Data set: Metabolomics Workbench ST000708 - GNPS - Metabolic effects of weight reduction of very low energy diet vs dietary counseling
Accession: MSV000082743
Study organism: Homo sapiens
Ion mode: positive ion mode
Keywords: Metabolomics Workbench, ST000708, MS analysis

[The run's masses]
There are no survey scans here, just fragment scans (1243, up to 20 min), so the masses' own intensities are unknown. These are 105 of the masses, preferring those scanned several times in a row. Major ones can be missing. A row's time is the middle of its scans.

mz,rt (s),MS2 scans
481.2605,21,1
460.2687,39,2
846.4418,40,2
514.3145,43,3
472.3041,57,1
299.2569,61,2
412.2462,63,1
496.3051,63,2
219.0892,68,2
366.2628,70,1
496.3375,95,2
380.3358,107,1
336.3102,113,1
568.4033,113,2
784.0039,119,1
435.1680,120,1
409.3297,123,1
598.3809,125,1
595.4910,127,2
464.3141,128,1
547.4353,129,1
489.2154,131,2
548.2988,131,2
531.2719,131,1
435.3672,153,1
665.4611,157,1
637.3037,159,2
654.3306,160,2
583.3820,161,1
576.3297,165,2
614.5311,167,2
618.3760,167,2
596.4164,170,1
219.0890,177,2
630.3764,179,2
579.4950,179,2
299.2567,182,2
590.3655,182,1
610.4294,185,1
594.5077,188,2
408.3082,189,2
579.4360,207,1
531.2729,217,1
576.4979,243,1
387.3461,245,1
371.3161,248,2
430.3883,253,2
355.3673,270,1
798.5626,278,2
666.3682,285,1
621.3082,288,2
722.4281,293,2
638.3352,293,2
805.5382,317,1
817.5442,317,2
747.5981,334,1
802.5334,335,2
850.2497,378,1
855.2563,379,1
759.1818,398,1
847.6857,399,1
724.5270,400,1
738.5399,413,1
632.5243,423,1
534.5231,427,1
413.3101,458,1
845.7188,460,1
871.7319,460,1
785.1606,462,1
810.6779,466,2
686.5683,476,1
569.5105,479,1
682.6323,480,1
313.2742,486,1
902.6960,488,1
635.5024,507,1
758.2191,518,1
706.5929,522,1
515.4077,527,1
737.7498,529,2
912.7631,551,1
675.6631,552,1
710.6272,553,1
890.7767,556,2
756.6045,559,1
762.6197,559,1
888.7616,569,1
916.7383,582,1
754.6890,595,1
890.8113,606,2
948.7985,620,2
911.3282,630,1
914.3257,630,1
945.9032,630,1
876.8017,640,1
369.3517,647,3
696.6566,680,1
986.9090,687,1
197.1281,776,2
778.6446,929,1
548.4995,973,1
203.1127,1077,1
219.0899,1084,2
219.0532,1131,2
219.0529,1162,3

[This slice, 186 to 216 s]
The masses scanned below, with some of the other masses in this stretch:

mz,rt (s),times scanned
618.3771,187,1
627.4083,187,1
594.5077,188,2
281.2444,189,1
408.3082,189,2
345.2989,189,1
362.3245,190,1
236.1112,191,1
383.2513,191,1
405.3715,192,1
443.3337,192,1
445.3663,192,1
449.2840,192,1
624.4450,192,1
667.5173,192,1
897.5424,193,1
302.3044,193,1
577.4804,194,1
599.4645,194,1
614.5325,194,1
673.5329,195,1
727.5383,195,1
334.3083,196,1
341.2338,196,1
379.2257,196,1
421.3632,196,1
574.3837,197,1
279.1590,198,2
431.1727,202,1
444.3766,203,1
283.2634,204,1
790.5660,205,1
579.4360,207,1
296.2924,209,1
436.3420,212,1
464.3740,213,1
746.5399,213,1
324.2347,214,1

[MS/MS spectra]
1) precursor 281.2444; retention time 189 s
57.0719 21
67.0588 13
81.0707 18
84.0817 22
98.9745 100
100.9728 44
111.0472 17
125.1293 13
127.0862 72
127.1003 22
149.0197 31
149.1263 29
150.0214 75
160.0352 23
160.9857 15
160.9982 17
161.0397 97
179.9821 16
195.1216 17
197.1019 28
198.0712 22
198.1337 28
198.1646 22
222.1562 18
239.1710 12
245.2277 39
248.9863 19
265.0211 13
By mass alone: 81.0707 C6H9+. Formula: undetermined. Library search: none.

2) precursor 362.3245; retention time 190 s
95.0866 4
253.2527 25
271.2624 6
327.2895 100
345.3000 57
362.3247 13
Likely the lipid MG 17:0 (C20H40O4, [M+NH4]+).
Peaks:
- 95.0866 C7H11+
- 253.2527 C17H33O+
- 271.2624 C17H35O2+ loss of C3H9NO2
- 327.2895 C20H39O3+ loss of H2O + NH3
- 345.3000 C20H41O4+ loss of NH3
- 362.3247 C20H44NO4+ precursor

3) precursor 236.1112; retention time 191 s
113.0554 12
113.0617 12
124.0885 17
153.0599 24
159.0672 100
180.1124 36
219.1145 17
Ion formula C9H18NO6+; adduct and structure open. A better scan would help confirm this.

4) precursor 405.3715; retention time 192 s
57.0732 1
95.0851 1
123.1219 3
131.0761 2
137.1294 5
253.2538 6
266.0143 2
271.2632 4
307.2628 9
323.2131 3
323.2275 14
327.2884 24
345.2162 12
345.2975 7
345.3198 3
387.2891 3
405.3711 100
Best ion formula, uncertain: C27H49O2+. May be an in-source fragment.

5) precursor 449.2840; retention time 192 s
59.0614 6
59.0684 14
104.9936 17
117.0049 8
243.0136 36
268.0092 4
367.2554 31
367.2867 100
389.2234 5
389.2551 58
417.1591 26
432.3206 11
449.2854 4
Best ion formula, uncertain: C20H38N6NaO4+.

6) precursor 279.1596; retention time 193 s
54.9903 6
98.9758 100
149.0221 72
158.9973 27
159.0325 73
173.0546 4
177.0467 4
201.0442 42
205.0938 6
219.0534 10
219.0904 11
Likely calcium adduct ion: CaC10H27N2O4+.

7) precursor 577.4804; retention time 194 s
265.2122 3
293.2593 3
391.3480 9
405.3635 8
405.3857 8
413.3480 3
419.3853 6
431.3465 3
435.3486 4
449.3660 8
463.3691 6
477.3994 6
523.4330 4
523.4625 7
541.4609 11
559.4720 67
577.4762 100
Losses from the precursor: H2O to 559.4720, 2 H2O to 541.4609. Formula: undetermined. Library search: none.

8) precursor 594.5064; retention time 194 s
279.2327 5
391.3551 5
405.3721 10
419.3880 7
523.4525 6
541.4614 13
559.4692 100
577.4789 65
C36H68NO5+; most likely C36H64O5 as [M+NH4]+. No structure assigned.
Peaks:
- 279.2327 C18H31O2+
- 391.3551 C26H47O2+
- 405.3721 C27H49O2+
- 419.3880 C28H51O2+
- 523.4525 C36H59O2+
- 541.4614 C36H61O3+ loss of 2 H2O + NH3
- 559.4692 C36H63O4+ loss of H2O + NH3

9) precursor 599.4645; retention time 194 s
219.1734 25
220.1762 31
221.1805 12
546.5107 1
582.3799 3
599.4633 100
Best ion formula, uncertain: C36H64NaO5+. Another ion of the same compound would help confirm this.

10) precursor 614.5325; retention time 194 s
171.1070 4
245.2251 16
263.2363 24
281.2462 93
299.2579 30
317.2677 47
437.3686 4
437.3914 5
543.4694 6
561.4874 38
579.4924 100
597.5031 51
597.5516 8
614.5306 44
C36H72NO6+; most likely C36H68O6 as [M+NH4]+. No structure assigned.
Peaks:
- 245.2251 C18H29+
- 263.2363 C18H31O+
- 281.2462 C18H33O2+
- 299.2579 C18H35O3+
- 317.2677 C18H37O4+
- 561.4874 C36H65O4+ loss of 2 H2O + NH3
- 614.5306 C36H72NO6+ precursor

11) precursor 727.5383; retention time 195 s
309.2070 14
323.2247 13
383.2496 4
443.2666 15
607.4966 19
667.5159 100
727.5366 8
Candidate ion formulas, none certain: C40H76N2O7P+ 0.20; C38H81O8P2+ 0.15. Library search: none.

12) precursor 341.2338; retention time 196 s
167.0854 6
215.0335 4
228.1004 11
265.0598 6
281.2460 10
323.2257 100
Likely calcium adduct ion: CaC18H37O3+.

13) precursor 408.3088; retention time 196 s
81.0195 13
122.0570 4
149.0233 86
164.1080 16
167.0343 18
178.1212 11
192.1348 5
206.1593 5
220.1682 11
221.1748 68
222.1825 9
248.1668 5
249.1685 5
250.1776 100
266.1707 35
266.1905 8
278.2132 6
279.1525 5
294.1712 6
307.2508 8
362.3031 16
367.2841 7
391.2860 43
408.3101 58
C24H42NO4+; most likely C24H38O4 as [M+NH4]+. No structure assigned. Class: Benzene and substituted derivatives.
Peaks:
- 149.0233 C8H5O3+
- 164.1080 C10H14NO+
- 167.0343 C8H7O4+
- 221.1748 C11H25O4+
- 278.2132 C17H28NO2+
- 294.1712 C16H24NO4+
- 367.2841 C22H39O4+ loss of C2H3N
- 391.2860 C24H39O4+ loss of NH3
- 408.3101 C24H42NO4+ precursor

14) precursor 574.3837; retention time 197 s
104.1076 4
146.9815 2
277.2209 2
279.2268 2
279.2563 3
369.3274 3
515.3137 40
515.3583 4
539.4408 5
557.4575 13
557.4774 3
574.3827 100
C28H58NNaO7P+; most likely C28H58NO7P as [M+Na]+. No structure assigned.
Peaks:
- 104.1076 C5H14NO+
- 146.9815 C2H5NaO4P+
- 515.3137 C25H49NaO7P+ loss of C3H9N
- 574.3827 C28H58NNaO7P+ precursor

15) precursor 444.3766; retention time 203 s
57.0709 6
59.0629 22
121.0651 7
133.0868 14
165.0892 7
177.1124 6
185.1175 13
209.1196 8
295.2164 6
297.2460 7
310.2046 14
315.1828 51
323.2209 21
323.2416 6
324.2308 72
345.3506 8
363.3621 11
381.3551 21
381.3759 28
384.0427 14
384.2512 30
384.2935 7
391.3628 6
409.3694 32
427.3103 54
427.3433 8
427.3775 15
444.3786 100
By mass alone: 133.0868 C6H13O3+, 57.0709 C4H9+. Possible markers: 133.0868 (polyethylene glycol unit). Formula: undetermined. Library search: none.

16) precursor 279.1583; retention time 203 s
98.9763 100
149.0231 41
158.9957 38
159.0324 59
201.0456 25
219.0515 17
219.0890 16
Likely calcium adduct ion: CaC10H27N2O4+.

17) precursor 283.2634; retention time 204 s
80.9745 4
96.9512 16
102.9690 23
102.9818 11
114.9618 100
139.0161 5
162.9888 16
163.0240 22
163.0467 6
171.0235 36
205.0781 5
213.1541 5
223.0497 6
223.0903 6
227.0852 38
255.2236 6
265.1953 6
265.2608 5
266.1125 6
Best ion formula, uncertain: C18H35O2+. Some main peaks are unassigned, so the spectrum may be mixed.

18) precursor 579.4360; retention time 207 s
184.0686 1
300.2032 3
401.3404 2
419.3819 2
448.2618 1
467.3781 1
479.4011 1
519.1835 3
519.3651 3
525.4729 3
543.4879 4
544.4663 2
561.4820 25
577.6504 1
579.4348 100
Best ion formula, uncertain: C36H60NaO4+. Another ion of the same compound would help confirm this.

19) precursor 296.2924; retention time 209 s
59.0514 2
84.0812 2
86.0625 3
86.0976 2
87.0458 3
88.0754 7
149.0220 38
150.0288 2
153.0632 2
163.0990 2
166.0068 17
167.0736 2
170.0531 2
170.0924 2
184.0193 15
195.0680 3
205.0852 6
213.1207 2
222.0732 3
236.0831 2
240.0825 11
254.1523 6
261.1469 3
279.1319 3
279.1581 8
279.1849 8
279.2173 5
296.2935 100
By mass alone: 88.0754 C4H10NO+, 86.0976 C5H12N+, 84.0812 C5H10N+. Formula: undetermined. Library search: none.

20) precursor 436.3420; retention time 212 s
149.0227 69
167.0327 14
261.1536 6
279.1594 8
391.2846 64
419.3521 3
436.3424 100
C26H46NO4+; most likely C26H42O4 as [M+NH4]+. No structure assigned. A better scan would help confirm this.
Peaks:
- 149.0227 C8H5O3+
- 279.1594 C16H23O4+
- 391.2846 C24H39O4+ loss of C2H7N
- 436.3424 C26H46NO4+ precursor

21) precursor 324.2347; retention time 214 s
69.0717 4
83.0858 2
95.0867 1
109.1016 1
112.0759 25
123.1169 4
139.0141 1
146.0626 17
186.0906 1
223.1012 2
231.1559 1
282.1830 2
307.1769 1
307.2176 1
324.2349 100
Candidate ion formulas, none certain: C19H34NOS+ 0.65. If right, neutral C19H33NOS, [M+H]+. If C19H34NOS+: fragments: 146.0626 C6H12NOS+, 123.1169 C9H15+, 112.0759 C6H10NO+, 109.1016 C8H13+, 83.0858 C6H11+. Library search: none.

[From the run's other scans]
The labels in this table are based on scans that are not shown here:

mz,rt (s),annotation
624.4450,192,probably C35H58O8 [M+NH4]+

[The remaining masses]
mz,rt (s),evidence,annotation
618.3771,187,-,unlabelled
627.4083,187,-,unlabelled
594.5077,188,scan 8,probably C36H64O5 [M+NH4]+
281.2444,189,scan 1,unlabelled
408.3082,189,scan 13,probably C24H38O4 [M+NH4]+
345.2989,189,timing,probably [M+H]+ of the molecule that gives 362.3245 (likely MG 17:0)
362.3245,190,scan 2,"likely MG 17:0, C20H40O4 [M+NH4]+"
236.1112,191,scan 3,probably C9H18NO6+
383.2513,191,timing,probably [M+K]+ of the molecule that gives 362.3245 (likely MG 17:0)
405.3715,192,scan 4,tentatively C27H49O2+
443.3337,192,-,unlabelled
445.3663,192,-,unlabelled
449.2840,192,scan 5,tentatively C20H38N6NaO4+
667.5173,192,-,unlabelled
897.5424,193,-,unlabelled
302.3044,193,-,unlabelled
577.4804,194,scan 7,unlabelled
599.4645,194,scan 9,tentatively C36H64NaO5+
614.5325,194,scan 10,probably C36H68O6 [M+NH4]+
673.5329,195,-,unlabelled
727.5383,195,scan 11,unlabelled
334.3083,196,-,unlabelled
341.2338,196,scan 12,probably a calcium adduct ion
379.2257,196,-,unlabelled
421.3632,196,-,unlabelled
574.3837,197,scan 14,probably C28H58NO7P [M+Na]+
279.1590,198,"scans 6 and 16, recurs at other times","probably a calcium adduct ion (perhaps background, or a peak's tail)"
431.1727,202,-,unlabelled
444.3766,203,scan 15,unlabelled
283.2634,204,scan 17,tentatively C18H35O2+ (the spectrum may be mixed)
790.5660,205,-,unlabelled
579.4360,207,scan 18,tentatively C36H60NaO4+
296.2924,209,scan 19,unlabelled
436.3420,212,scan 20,probably C26H42O4 [M+NH4]+
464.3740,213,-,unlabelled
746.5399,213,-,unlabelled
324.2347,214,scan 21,unlabelled

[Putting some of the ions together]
- At 190 s, 3 masses probably come from one molecule, likely MG 17:0 (C20H40O4): 362.3245 [M+NH4]+, 345.2989 [M+H]+ and 383.2513 [M+K]+.